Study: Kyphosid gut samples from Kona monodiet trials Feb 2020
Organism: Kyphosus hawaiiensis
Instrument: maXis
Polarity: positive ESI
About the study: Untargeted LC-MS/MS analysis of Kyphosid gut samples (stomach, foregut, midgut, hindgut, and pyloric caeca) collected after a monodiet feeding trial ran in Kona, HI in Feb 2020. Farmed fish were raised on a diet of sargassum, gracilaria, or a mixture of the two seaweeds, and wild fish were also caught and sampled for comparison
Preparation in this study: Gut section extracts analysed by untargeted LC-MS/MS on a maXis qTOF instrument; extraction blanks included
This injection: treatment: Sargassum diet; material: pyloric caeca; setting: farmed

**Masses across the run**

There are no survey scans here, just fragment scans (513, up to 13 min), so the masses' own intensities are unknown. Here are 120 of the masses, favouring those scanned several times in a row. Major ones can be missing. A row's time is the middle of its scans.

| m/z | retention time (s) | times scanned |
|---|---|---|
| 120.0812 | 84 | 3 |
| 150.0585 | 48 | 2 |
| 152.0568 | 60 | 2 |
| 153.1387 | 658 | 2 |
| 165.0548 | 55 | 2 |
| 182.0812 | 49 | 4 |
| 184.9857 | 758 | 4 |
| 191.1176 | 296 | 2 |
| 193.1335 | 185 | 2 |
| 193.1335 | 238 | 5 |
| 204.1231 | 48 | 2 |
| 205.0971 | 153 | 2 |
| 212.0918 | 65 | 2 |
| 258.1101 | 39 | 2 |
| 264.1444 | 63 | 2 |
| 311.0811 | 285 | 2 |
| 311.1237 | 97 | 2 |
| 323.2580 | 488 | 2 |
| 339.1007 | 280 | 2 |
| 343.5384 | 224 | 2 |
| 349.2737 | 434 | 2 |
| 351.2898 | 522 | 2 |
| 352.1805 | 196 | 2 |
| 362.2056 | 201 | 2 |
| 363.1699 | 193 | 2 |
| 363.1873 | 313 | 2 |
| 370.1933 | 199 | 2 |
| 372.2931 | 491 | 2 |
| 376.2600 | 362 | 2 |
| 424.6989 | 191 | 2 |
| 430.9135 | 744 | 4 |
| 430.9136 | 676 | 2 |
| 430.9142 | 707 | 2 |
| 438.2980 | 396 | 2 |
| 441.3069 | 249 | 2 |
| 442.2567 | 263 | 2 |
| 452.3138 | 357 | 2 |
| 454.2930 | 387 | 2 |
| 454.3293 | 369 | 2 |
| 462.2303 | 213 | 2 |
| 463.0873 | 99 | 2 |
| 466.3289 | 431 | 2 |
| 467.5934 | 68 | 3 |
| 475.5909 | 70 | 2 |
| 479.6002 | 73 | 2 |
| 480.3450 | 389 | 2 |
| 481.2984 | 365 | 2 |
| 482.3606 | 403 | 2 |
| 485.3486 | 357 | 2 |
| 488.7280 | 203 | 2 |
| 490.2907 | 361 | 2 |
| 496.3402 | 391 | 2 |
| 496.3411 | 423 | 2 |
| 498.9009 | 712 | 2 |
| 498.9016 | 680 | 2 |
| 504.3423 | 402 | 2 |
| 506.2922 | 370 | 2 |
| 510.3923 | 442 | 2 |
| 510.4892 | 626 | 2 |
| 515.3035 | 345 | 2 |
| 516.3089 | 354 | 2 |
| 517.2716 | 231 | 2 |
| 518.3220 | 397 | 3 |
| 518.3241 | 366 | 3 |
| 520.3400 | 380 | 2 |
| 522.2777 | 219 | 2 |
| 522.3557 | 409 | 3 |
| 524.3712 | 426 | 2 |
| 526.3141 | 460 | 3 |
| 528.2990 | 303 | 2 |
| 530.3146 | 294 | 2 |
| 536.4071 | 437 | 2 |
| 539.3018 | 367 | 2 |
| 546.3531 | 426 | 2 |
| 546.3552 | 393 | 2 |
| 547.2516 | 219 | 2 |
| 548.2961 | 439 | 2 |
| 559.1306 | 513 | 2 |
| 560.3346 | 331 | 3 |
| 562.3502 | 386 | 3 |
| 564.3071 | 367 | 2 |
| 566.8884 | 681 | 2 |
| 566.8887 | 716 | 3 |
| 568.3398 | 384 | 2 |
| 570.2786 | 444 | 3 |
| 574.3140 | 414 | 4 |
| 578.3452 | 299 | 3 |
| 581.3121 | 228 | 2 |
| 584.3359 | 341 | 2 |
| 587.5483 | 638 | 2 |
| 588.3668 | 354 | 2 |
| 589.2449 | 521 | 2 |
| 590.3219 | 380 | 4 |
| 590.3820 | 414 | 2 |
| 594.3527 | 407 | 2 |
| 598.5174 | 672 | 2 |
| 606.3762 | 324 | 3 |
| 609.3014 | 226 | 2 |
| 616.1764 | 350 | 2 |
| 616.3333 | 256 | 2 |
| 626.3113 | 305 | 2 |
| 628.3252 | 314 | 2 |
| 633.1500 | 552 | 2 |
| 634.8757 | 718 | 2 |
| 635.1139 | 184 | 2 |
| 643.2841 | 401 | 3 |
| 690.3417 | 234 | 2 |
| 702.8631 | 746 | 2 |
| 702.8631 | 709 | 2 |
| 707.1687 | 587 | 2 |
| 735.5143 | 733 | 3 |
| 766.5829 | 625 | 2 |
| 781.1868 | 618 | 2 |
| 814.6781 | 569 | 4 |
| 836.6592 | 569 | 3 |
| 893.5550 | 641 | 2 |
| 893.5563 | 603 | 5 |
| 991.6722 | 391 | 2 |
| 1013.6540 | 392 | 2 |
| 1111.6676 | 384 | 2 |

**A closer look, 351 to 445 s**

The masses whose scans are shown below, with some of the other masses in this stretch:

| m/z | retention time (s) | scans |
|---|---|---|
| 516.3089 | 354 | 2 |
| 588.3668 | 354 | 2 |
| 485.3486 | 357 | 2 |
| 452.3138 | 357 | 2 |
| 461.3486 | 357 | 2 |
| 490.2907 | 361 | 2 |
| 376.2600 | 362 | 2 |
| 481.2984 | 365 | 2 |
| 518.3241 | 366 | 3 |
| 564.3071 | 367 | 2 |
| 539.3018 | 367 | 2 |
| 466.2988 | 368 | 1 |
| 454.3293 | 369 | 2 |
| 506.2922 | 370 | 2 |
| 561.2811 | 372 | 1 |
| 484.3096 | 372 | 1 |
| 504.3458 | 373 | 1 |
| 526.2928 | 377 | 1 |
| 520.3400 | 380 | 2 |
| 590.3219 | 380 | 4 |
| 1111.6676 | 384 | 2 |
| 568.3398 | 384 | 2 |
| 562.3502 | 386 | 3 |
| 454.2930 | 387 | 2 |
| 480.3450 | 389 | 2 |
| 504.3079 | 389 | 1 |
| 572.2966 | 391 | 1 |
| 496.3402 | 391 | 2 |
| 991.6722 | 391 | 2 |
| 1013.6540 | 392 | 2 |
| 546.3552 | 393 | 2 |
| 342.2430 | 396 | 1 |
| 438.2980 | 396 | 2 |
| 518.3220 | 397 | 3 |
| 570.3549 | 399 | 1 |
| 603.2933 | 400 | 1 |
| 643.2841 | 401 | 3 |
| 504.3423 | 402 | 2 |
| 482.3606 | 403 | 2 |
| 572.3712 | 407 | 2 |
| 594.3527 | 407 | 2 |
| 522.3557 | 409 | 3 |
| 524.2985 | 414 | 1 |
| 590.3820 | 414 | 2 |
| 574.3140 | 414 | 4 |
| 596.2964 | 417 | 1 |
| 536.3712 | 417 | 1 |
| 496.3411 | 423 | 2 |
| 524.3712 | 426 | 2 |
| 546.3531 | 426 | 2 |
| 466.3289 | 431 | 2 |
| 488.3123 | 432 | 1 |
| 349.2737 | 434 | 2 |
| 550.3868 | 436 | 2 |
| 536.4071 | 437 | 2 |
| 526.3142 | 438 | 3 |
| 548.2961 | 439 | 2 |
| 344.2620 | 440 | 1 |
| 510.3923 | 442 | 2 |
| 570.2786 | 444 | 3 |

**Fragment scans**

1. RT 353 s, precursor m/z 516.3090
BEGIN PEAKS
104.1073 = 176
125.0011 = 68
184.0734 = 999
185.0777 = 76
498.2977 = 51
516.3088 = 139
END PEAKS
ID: Level 3: LPC 18:4 | C26H46NO7P | [M+H]+.
Assigned peaks:
m/z 516.3088 precursor
m/z 498.2977 C26H45NO6P+ (H2O lost)
m/z 184.0734 C5H15NO4P+
m/z 125.0011 C2H6O4P+
m/z 104.1073 C5H14NO+

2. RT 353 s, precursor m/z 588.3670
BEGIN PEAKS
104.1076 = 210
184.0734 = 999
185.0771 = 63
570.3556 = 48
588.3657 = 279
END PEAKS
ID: [M+H]+ of PC 22:3, C30H54NO8P.
Assigned peaks:
m/z 588.3657 precursor
m/z 570.3556 C30H53NO7P+ (H2O lost)
m/z 184.0734 C5H15NO4P+
m/z 104.1076 C5H14NO+

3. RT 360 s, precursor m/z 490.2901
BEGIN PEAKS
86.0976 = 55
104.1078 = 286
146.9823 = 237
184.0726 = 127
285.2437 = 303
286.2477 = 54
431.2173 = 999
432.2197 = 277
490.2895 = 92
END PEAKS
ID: C22H46NO7P, [M+Na]+: LPC 14:0 or an isomer (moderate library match). Branching and the place of the chain on the backbone are not determined.
Assigned peaks:
m/z 490.2895 precursor
m/z 431.2173 C19H37NaO7P+ (C3H9N lost)
m/z 285.2437 C17H33O3+
m/z 146.9823 C2H5NaO4P+
m/z 104.1078 C5H14NO+
m/z 86.0976 C5H12N+

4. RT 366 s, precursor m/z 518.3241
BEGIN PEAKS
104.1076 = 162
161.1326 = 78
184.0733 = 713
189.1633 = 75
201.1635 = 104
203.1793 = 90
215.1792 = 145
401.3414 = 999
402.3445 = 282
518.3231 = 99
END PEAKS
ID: Fragments are those of a lysophosphatidylcholine. Mass fits LPC 18:3, C26H48NO7P, as [M+H]+.
Assigned peaks:
m/z 518.3231 precursor
m/z 215.1792 C16H23+
m/z 203.1793 C15H23+
m/z 201.1635 C15H21+
m/z 189.1633 C14H21+
m/z 184.0733 C5H15NO4P+
m/z 161.1326 C12H17+
m/z 104.1076 C5H14NO+

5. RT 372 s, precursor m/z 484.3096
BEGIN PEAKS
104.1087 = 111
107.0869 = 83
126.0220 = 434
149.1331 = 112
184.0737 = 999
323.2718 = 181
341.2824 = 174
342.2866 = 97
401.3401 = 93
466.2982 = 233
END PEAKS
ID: Low-mass fragments fit 149.1331 C11H17+. Formula: undetermined. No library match.

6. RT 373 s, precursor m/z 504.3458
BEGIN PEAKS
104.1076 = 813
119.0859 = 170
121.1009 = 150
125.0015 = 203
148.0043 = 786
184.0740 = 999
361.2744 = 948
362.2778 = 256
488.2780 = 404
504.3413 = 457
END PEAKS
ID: Ion formula probably C26H51NO6P+. Likely class: Glycerophospholipids.
Assigned peaks:
m/z 504.3413 precursor
m/z 361.2744 C23H37O3+
m/z 184.0740 C5H15NO4P+
m/z 121.1009 C9H13+
m/z 119.0859 C9H11+
m/z 104.1076 C5H14NO+

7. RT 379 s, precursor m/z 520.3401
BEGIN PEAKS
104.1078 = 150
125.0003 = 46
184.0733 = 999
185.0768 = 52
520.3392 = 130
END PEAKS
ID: Level 3: LPC 18:2 | C26H50NO7P | [M+H]+.
Assigned peaks:
m/z 520.3392 precursor
m/z 184.0733 C5H15NO4P+
m/z 125.0003 C2H6O4P+
m/z 104.1078 C5H14NO+

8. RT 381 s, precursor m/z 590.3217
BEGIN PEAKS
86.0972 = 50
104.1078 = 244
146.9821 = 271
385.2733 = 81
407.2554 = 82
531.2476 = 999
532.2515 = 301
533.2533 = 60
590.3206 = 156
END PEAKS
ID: The ion is C30H50NNaO7P+.

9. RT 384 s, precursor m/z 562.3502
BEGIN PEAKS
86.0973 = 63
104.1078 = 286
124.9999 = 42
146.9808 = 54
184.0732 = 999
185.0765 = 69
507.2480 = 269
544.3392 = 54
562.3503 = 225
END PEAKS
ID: Likely the lipid PC 20:2 (C28H52NO8P, [M+H]+).
Assigned peaks:
m/z 562.3503 precursor
m/z 184.0732 C5H15NO4P+
m/z 124.9999 C2H6O4P+
m/z 104.1078 C5H14NO+
m/z 86.0973 C5H12N+

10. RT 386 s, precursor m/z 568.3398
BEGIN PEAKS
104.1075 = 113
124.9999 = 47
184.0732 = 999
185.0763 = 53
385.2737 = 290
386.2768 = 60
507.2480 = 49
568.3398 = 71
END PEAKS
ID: LPC 22:6, C30H50NO7P, [M+H]+; lysophosphatidylcholine by its class-specific fragments. The chain is known only by its carbons and double bonds.
Assigned peaks:
m/z 568.3398 precursor
m/z 184.0732 C5H15NO4P+
m/z 124.9999 C2H6O4P+
m/z 104.1075 C5H14NO+

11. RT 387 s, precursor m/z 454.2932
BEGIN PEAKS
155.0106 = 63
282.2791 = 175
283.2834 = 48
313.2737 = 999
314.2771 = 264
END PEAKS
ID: [M+H]+ of LPE 16:0, C21H44NO7P (rule-based lipid annotation). Branching and the place of the chain on the backbone are not determined.
Assigned peaks:
m/z 313.2737 C19H37O3+
m/z 282.2791 C18H36NO+
m/z 155.0106 C3H8O5P+

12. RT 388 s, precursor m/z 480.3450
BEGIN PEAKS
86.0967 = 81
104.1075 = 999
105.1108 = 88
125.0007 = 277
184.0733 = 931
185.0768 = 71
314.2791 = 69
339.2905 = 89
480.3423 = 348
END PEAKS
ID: Ion C24H51NO6P+, likely [M+H]+ of C24H50NO6P; structure open.
Assigned peaks:
m/z 480.3423 precursor
m/z 339.2905 C21H39O3+
m/z 184.0733 C5H15NO4P+
m/z 125.0007 C2H6O4P+
m/z 104.1075 C5H14NO+
m/z 86.0967 C5H12N+

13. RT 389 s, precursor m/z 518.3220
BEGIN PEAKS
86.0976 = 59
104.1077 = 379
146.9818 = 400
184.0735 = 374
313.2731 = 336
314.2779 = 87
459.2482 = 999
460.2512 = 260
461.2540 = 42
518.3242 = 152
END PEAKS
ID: [M+Na]+ of C24H50NO7P. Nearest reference: LPC 16:0; the fit is partial. The spectrum gives chain length, not branching or attachment site.
Assigned peaks:
m/z 518.3242 precursor
m/z 459.2482 C21H41NaO7P+ (C3H9N lost)
m/z 146.9818 C2H5NaO4P+
m/z 104.1077 C5H14NO+
m/z 86.0976 C5H12N+

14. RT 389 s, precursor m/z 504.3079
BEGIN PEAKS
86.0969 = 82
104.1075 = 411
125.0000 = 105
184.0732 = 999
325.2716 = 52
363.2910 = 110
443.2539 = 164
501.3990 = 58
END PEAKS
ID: Ion formula probably C25H47NO7P+.
Assigned peaks:
m/z 363.2910 C23H39O3+
m/z 184.0732 C5H15NO4P+
m/z 125.0000 C2H6O4P+
m/z 104.1075 C5H14NO+
m/z 86.0969 C5H12N+

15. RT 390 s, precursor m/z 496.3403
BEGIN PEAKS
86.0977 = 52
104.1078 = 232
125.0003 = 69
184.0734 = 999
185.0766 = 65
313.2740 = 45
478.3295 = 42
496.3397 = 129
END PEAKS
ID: Fragments are those of a lysophosphatidylcholine. Mass fits LPC 16:0, C24H50NO7P, as [M+H]+.
Assigned peaks:
m/z 496.3397 precursor
m/z 478.3295 C24H49NO6P+ (H2O lost)
m/z 313.2740 C19H37O3+
m/z 184.0734 C5H15NO4P+
m/z 125.0003 C2H6O4P+
m/z 104.1078 C5H14NO+
m/z 86.0977 C5H12N+

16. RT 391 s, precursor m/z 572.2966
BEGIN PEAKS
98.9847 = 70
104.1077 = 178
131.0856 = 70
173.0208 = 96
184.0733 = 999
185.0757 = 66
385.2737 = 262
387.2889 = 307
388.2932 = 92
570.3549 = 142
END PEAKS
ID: Tentatively the lipid LPS 22:5 (C28H46NO9P, [M+H]+).
Assigned peaks:
m/z 184.0733 C5H15NO4P+
m/z 173.0208 C3H10O6P+
m/z 131.0856 C10H11+
m/z 104.1077 C5H14NO+
m/z 98.9847 H4O4P+

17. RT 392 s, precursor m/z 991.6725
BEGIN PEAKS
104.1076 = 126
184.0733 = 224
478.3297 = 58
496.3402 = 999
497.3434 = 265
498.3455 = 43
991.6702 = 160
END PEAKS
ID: Appears at about the same time as scan 15, and together they fit one molecule, C24H50NO7P, as [M+H]+ there and [2M+H]+ here. The ion is then C48H101N2O14P2+.
Assigned peaks:
m/z 991.6702 precursor
m/z 496.3402 C24H51NO7P+
m/z 478.3297 C24H49NO6P+
m/z 184.0733 C5H15NO4P+
m/z 104.1076 C5H14NO+

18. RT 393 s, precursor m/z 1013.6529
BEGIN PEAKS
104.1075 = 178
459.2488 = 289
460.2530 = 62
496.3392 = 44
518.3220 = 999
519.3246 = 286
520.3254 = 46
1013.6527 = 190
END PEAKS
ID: Elutes with scan 15, and together they fit one molecule, C24H50NO7P, as [M+H]+ there and [2M+Na]+ here. The ion is then C48H100N2NaO14P2+.
Assigned peaks:
m/z 1013.6527 precursor
m/z 518.3220 C24H50NNaO7P+
m/z 104.1075 C5H14NO+

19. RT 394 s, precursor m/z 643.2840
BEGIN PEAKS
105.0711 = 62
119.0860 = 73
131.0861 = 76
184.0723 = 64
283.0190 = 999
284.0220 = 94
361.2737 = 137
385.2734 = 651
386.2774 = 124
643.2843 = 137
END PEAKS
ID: Likely the lipid LPI 20:4 (C29H49O12P, [M+Na]+). A better scan would help confirm this.
Assigned peaks:
m/z 643.2843 precursor
m/z 361.2737 C23H37O3+
m/z 283.0190 C6H13NaO9P+
m/z 131.0861 C10H11+
m/z 119.0860 C9H11+
m/z 105.0711 C8H9+

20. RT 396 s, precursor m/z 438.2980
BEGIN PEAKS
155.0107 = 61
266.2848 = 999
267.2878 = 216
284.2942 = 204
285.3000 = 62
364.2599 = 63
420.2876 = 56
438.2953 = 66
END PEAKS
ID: Lipid LPE O-16:1 (C21H44NO6P, [M+H]+), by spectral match. The chain is known only by its carbons and double bonds.
Assigned peaks:
m/z 438.2953 precursor
m/z 420.2876 C21H43NO5P+ (H2O lost)
m/z 266.2848 C18H36N+
m/z 155.0107 C3H8O5P+

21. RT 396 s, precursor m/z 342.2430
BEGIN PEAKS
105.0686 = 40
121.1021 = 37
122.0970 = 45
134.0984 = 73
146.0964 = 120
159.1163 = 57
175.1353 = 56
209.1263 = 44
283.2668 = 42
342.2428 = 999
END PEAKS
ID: Ion C22H32NO2+, likely [M+H]+ of C22H31NO2; structure open.
Candidates for C22H31NO2 [M+H]+, with the chance of each:
CC(=O)C1C(C#N)CC2C3CC=C4CC(O)CCC4(C)C3CCC21C 0.41
CC1CN2C3C4=CCCC4CCC3C3(C)OC(=O)CCC34CCC1C24 0.06
CCc1cccc(C=CC2C3CCCCC3CC3C(O)OC(C)C23)n1 0.06
not listed 0.47
Assigned peaks:
m/z 342.2428 precursor
m/z 175.1353 C12H17N+•
m/z 159.1163 C12H15+
m/z 146.0964 C10H12N+
m/z 122.0970 C8H12N+
m/z 121.1021 C9H13+

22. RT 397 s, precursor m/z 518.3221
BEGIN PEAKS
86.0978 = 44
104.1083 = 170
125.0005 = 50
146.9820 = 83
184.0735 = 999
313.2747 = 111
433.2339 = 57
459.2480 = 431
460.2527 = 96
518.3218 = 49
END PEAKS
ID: The ion is C24H50NNaO7P+. Likely class: Glycerophospholipids.
Assigned peaks:
m/z 518.3218 precursor
m/z 459.2480 C21H41NaO7P+ (C3H9N lost)
m/z 433.2339 C19H39NaO7P+ (C5H11N lost)
m/z 313.2747 C19H37O3+
m/z 146.9820 C2H5NaO4P+
m/z 104.1083 C5H14NO+

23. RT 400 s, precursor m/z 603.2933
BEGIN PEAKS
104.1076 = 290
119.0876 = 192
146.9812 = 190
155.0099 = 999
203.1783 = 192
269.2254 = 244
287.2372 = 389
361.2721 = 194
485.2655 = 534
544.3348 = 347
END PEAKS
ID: Ion formula probably C34H44NaO8+.
Assigned peaks:
m/z 287.2372 C20H31O+

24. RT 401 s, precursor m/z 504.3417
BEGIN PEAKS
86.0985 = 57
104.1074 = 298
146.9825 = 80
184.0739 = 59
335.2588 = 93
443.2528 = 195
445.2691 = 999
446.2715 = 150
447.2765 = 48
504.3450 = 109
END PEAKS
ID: Tentatively the lipid LPC O-16:0 (C24H52NO6P, [M+Na]+).
Assigned peaks:
m/z 504.3450 precursor
m/z 445.2691 C21H43NaO6P+ (C3H9N lost)
m/z 335.2588 C21H35O3+
m/z 146.9825 C2H5NaO4P+
m/z 104.1074 C5H14NO+

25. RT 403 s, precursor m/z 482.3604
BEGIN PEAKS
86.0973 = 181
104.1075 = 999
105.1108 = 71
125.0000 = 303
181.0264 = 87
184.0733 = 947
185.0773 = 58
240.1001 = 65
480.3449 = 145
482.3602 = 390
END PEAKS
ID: Comes out with scan 24, and together they fit one molecule, C24H52NO6P, as [M+Na]+ there and [M+H]+ here. [M+H]+ of LPC O-16:0, C24H52NO6P; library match, given at the level the spectrum supports. Branching and the place of the chain on the backbone are not determined.
Assigned peaks:
m/z 482.3602 precursor
m/z 184.0733 C5H15NO4P+
m/z 125.0000 C2H6O4P+
m/z 104.1075 C5H14NO+
m/z 86.0973 C5H12N+

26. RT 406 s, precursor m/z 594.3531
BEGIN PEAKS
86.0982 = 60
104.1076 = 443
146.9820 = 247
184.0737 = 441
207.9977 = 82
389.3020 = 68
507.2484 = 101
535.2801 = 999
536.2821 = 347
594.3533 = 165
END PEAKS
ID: Tentatively the lipid LPC 22:4 (C30H54NO7P, [M+Na]+).
Assigned peaks:
m/z 594.3533 precursor
m/z 535.2801 C27H45NaO7P+ (C3H9N lost)
m/z 507.2484 C25H41NaO7P+ (C5H13N lost)
m/z 146.9820 C2H5NaO4P+
m/z 104.1076 C5H14NO+

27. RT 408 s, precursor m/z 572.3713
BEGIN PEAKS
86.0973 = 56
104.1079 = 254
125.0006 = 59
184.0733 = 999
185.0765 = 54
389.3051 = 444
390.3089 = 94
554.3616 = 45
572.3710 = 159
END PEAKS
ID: Elutes with scan 26, and the two masses fit one molecule, C30H54NO7P, as [M+Na]+ there and [M+H]+ here. Fragments are those of a lysophosphatidylcholine. Mass fits LPC 22:4, C30H54NO7P, as [M+H]+.
Assigned peaks:
m/z 572.3710 precursor
m/z 554.3616 C30H53NO6P+ (H2O lost)
m/z 389.3051 C25H41O3+
m/z 184.0733 C5H15NO4P+
m/z 125.0006 C2H6O4P+
m/z 104.1079 C5H14NO+
m/z 86.0973 C5H12N+

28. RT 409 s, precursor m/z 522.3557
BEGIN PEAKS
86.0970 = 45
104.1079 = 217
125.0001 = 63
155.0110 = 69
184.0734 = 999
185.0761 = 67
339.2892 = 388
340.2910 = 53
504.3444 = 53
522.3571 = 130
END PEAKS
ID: Fragments are those of a lysophosphatidylcholine. Mass fits LPC 18:1, C26H52NO7P, as [M+H]+. The chain is known only by its carbons and double bonds.
Assigned peaks:
m/z 522.3571 precursor
m/z 504.3444 C26H51NO6P+ (H2O lost)
m/z 339.2892 C21H39O3+
m/z 184.0734 C5H15NO4P+
m/z 155.0110 C3H8O5P+
m/z 125.0001 C2H6O4P+
m/z 104.1079 C5H14NO+
m/z 86.0970 C5H12N+

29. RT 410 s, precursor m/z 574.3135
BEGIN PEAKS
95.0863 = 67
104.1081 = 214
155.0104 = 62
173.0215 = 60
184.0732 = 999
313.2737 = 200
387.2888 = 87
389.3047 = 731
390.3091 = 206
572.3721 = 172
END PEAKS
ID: Tentatively the lipid LPS 22:4 (C28H48NO9P, [M+H]+).
Assigned peaks:
m/z 389.3047 C25H41O3+
m/z 313.2737 C19H37O3+
m/z 184.0732 C5H15NO4P+
m/z 173.0215 C3H10O6P+
m/z 155.0104 C3H8O5P+
m/z 104.1081 C5H14NO+
m/z 95.0863 C7H11+

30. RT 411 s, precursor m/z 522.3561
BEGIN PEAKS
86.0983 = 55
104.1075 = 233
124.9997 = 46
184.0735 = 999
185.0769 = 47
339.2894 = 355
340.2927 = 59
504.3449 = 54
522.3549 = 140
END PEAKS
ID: [M+H]+ of LPC 18:1, C26H52NO7P (rule-based lipid annotation). The chain is known only by its carbons and double bonds.
Assigned peaks:
m/z 522.3549 precursor
m/z 504.3449 C26H51NO6P+ (H2O lost)
m/z 339.2894 C21H39O3+
m/z 184.0735 C5H15NO4P+
m/z 124.9997 C2H6O4P+
m/z 104.1075 C5H14NO+

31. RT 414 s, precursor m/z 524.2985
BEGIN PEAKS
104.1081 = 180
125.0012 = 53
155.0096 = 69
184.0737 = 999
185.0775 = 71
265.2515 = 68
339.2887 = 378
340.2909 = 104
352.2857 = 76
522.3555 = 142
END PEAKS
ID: Ion C24H47NO9P+, likely [M+H]+ of C24H46NO9P; structure open.
Assigned peaks:
m/z 352.2857 C21H38NO3+
m/z 184.0737 C5H15NO4P+
m/z 125.0012 C2H6O4P+
m/z 104.1081 C5H14NO+

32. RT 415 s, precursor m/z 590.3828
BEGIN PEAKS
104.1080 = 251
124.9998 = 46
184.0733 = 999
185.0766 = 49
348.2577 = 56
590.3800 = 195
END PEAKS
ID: Ion C30H57NO8P+, likely [M+H]+ of C30H56NO8P; structure open. Likely class: Glycerophospholipids.
Candidates for C30H56NO8P [M+H]+, with the chance of each:
CCCCCc1oc(CCCCCCCCCCC(=O)OCC(O)COP(=O)([O-])OCC[N+](C)(C)C)c(C)c1C (in silico) 0.13
CCCCCc1oc(CCCCCCCCCCC(=O)OC(CO)COP(=O)([O-])OCC[N+](C)(C)C)c(C)c1C (in silico) 0.07
not listed 0.80
Assigned peaks:
m/z 590.3800 precursor
m/z 184.0733 C5H15NO4P+
m/z 124.9998 C2H6O4P+
m/z 104.1080 C5H14NO+

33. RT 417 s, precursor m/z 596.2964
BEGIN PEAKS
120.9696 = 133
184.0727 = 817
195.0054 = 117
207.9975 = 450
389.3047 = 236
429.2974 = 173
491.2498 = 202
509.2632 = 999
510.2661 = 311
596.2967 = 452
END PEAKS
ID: Comes out with scan 29, and together they fit one molecule, C28H48NO9P, as [M+H]+ there and [M+Na]+ here. The ion is then C28H48NNaO9P+.
Assigned peaks:
m/z 596.2967 precursor
m/z 120.9696 C2H2O4P+

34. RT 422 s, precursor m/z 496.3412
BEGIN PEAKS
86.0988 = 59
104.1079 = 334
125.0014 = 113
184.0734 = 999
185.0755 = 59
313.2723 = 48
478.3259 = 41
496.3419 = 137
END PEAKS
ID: LPC 16:0, C24H50NO7P, [M+H]+; lysophosphatidylcholine by its class-specific fragments.
Assigned peaks:
m/z 496.3419 precursor
m/z 184.0734 C5H15NO4P+
m/z 104.1079 C5H14NO+

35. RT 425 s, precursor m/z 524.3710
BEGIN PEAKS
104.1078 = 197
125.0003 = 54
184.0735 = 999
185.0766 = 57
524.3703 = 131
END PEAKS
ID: lysophosphatidylcholine; LPC 18:0; C26H54NO7P; [M+H]+. Branching and the place of the chain on the backbone are not determined.
Assigned peaks:
m/z 524.3703 precursor
m/z 184.0735 C5H15NO4P+
m/z 125.0003 C2H6O4P+
m/z 104.1078 C5H14NO+

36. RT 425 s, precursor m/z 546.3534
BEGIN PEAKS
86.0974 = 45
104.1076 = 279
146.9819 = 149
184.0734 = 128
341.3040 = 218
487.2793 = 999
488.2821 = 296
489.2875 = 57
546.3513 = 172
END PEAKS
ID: Elutes with scan 35, and the two masses fit one molecule, C26H54NO7P, as [M+H]+ there and [M+Na]+ here. [M+Na]+ of LPC 18:0, C26H54NO7P; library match, given at the level the spectrum supports. Branching and the place of the chain on the backbone are not determined.
Assigned peaks:
m/z 487.2793 C23H45NaO7P+ (C3H9N lost)
m/z 146.9819 C2H5NaO4P+
m/z 104.1076 C5H14NO+
m/z 86.0974 C5H12N+

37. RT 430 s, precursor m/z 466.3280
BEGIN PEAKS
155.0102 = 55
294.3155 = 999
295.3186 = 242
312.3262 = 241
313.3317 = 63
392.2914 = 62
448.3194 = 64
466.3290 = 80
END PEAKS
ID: Ion C23H49NO6P+, likely [M+H]+ of C23H48NO6P; structure open. Likely class: Glycerophospholipids.
Candidates for C23H48NO6P [M+H]+, with the chance of each:
CCCCCCCCC=CCCCCCCCCNCCOP(=O)(O)OCC(O)CO (in silico) 0.09
not listed 0.91
Assigned peaks:
m/z 466.3290 precursor
m/z 448.3194 C23H47NO5P+ (H2O lost)
m/z 312.3262 C20H42NO+
m/z 294.3155 C20H40N+
m/z 155.0102 C3H8O5P+

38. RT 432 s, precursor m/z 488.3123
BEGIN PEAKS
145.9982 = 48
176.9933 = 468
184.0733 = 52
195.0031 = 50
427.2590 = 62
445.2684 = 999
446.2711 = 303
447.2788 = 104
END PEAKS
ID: Elutes with scan 37, and the two masses fit one molecule, C23H48NO6P, as [M+H]+ there and [M+Na]+ here. So this ion is probably C23H48NNaO6P+.

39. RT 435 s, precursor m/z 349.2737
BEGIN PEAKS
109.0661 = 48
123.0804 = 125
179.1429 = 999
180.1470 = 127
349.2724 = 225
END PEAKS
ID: Tentatively 12,15-Epoxy-13,14-dimethyleicosa-10,12,14-trienoic acid, CCCCCc1oc(C=CCCCCCCCCC(=O)O)c(C)c1C or a related isomer (C22H36O3, [M+H]+).
Assigned peaks:
m/z 349.2724 precursor
m/z 179.1429 C12H19O+
m/z 123.0804 C8H11O+

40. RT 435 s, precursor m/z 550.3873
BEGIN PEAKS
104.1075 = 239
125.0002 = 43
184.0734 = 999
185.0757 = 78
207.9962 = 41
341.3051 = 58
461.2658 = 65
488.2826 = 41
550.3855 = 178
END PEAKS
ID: LPC 20:1, C28H56NO7P, [M+H]+; lysophosphatidylcholine by its class-specific fragments. The chain is known only by its carbons and double bonds.
Assigned peaks:
m/z 550.3855 precursor
m/z 341.3051 C21H41O3+
m/z 184.0734 C5H15NO4P+
m/z 125.0002 C2H6O4P+
m/z 104.1075 C5H14NO+

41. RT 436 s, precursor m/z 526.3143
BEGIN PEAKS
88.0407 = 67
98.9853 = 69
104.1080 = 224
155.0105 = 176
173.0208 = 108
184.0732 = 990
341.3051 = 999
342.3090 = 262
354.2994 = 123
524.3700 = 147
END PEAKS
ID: Tentatively the lipid LPS 18:0 (C24H48NO9P, [M+H]+).
Assigned peaks:
m/z 341.3051 C21H41O3+
m/z 184.0732 C5H15NO4P+
m/z 173.0208 C3H10O6P+
m/z 155.0105 C3H8O5P+
m/z 104.1080 C5H14NO+
m/z 98.9853 H4O4P+

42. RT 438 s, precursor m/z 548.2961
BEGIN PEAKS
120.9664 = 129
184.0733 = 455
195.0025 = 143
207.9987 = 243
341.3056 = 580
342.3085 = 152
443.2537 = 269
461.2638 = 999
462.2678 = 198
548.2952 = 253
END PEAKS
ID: Elutes with scan 41, and together they fit one molecule, C24H48NO9P, as [M+H]+ there and [M+Na]+ here. Tentatively the lipid LPS 18:0 (C24H48NO9P, [M+Na]+).
Assigned peaks:
m/z 548.2952 precursor
m/z 461.2638 C21H43NaO7P+ (C3H5NO2 lost)
m/z 443.2537 C21H41NaO6P+
m/z 341.3056 C21H41O3+
m/z 207.9987 C3H8NNaO6P+
m/z 195.0025 C3H9NaO6P+

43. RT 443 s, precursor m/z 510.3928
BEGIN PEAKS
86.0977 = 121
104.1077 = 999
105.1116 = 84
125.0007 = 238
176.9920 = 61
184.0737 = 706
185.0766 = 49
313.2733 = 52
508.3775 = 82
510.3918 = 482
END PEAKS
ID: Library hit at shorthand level: LPC O-18:0 | C26H56NO6P | [M+H]+.
Assigned peaks:
m/z 510.3918 precursor
m/z 184.0737 C5H15NO4P+
m/z 125.0007 C2H6O4P+
m/z 104.1077 C5H14NO+

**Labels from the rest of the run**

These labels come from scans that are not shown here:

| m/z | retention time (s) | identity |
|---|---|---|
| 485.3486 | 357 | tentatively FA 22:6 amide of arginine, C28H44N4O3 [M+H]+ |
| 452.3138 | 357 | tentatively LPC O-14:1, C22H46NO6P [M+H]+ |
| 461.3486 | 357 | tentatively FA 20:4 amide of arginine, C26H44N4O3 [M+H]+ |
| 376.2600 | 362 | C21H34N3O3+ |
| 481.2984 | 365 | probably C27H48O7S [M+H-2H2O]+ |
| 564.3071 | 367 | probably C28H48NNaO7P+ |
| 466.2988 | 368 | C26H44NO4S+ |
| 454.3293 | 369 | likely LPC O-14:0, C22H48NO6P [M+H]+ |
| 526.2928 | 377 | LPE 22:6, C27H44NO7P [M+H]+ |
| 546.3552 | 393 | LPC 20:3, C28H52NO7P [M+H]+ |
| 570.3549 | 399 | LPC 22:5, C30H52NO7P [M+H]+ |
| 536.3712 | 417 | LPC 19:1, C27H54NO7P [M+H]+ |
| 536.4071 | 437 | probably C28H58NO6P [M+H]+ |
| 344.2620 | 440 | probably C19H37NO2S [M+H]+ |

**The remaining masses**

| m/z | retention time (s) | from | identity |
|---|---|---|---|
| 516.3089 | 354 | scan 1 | LPC 18:4, C26H46NO7P [M+H]+ |
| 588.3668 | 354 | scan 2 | PC 22:3, C30H54NO8P [M+H]+ |
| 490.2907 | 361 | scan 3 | tentatively LPC 14:0 or an isomer, C22H46NO7P [M+Na]+ |
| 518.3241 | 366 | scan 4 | LPC 18:3, C26H48NO7P [M+H]+ |
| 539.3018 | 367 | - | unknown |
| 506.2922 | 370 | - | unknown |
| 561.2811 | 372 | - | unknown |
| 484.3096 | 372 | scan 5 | unknown |
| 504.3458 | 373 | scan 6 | tentatively C26H51NO6P+ |
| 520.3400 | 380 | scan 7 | LPC 18:2, C26H50NO7P [M+H]+ |
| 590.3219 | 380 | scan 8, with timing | probably [M+Na]+ of the molecule that gives 568.3398 (LPC 22:6) |
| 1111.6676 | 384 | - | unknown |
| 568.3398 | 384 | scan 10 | LPC 22:6, C30H50NO7P [M+H]+ |
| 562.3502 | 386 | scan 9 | likely PC 20:2, C28H52NO8P [M+H]+ |
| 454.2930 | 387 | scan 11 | LPE 16:0, C21H44NO7P [M+H]+ |
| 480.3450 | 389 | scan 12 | probably C24H50NO6P [M+H]+ |
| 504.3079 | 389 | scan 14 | tentatively C25H47NO7P+ |
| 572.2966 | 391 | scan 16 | tentatively LPS 22:5, C28H46NO9P [M+H]+ |
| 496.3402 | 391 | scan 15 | LPC 16:0, C24H50NO7P [M+H]+ |
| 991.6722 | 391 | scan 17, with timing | probably [2M+H]+ of the molecule that gives 496.3402 (LPC 16:0) |
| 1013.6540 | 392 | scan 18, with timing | probably [2M+Na]+ of the molecule that gives 496.3402 (LPC 16:0) |
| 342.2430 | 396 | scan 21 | probably C22H31NO2 [M+H]+ |
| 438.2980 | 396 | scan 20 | putatively LPE O-16:1, C21H44NO6P [M+H]+ |
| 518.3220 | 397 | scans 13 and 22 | tentatively LPC 16:0 or an isomer, C24H50NO7P [M+Na]+ |
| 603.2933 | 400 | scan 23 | tentatively C34H44NaO8+ |
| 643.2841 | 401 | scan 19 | likely LPI 20:4, C29H49O12P [M+Na]+ |
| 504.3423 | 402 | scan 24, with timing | probably [M+Na]+ of the molecule that gives 482.3606 (putatively LPC O-16:0) |
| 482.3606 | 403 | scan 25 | putatively LPC O-16:0, C24H52NO6P [M+H]+ |
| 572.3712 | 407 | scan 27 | LPC 22:4, C30H54NO7P [M+H]+ |
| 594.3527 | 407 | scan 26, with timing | probably [M+Na]+ of the molecule that gives 572.3712 (LPC 22:4) |
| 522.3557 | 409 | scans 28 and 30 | LPC 18:1, C26H52NO7P [M+H]+ |
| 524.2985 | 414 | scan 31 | probably C24H46NO9P [M+H]+ |
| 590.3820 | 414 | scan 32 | probably C30H56NO8P [M+H]+ |
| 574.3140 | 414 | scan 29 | tentatively LPS 22:4, C28H48NO9P [M+H]+ |
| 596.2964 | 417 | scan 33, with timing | probably [M+Na]+ of the molecule that gives 574.3140 (tentatively LPS 22:4) |
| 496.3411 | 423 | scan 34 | LPC 16:0, C24H50NO7P [M+H]+ |
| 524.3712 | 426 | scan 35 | LPC 18:0, C26H54NO7P [M+H]+ |
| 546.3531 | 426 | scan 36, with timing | probably [M+Na]+ of the molecule that gives 524.3712 (LPC 18:0) |
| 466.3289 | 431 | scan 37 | probably C23H48NO6P [M+H]+ |
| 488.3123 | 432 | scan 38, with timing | probably [M+Na]+ of the molecule that gives 466.3289 (C23H48NO6P) |
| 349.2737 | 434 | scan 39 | tentatively 12,15-Epoxy-13,14-dimethyleicosa-10,12,14-trienoic acid or an isomer, C22H36O3 [M+H]+ |
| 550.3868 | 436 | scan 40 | LPC 20:1, C28H56NO7P [M+H]+ |
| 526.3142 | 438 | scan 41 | tentatively LPS 18:0, C24H48NO9P [M+H]+ |
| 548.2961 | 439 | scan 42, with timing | probably [M+Na]+ of the molecule that gives 526.3142 (tentatively LPS 18:0) |
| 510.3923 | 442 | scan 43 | putatively LPC O-18:0, C26H56NO6P [M+H]+ |
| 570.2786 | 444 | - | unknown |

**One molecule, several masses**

- At 384 s, 2 masses probably come from one molecule, LPC 22:6 (C30H50NO7P): 568.3398 [M+H]+ and 590.3219 [M+Na]+.
- At 391 s, 3 masses probably come from one molecule, LPC 16:0 (C24H50NO7P): 496.3402 [M+H]+, 991.6722 [2M+H]+ and 1013.6540 [2M+Na]+.
- At 403 s, 2 masses probably come from one molecule, putatively LPC O-16:0 (C24H52NO6P): 482.3606 [M+H]+ and 504.3423 [M+Na]+.
- At 407 s, 2 masses probably come from one molecule, LPC 22:4 (C30H54NO7P): 572.3712 [M+H]+ and 594.3527 [M+Na]+.
- At 414 s, 2 masses probably come from one molecule, tentatively LPS 22:4 (C28H48NO9P): 574.3140 [M+H]+ and 596.2964 [M+Na]+.
- At 426 s, 2 masses probably come from one molecule, LPC 18:0 (C26H54NO7P): 524.3712 [M+H]+ and 546.3531 [M+Na]+.
- At 431 s, 2 masses probably come from one molecule, C23H48NO6P: 466.3289 [M+H]+ and 488.3123 [M+Na]+.
- At 438 s, 2 masses probably come from one molecule, tentatively LPS 18:0 (C24H48NO9P): 526.3142 [M+H]+ and 548.2961 [M+Na]+.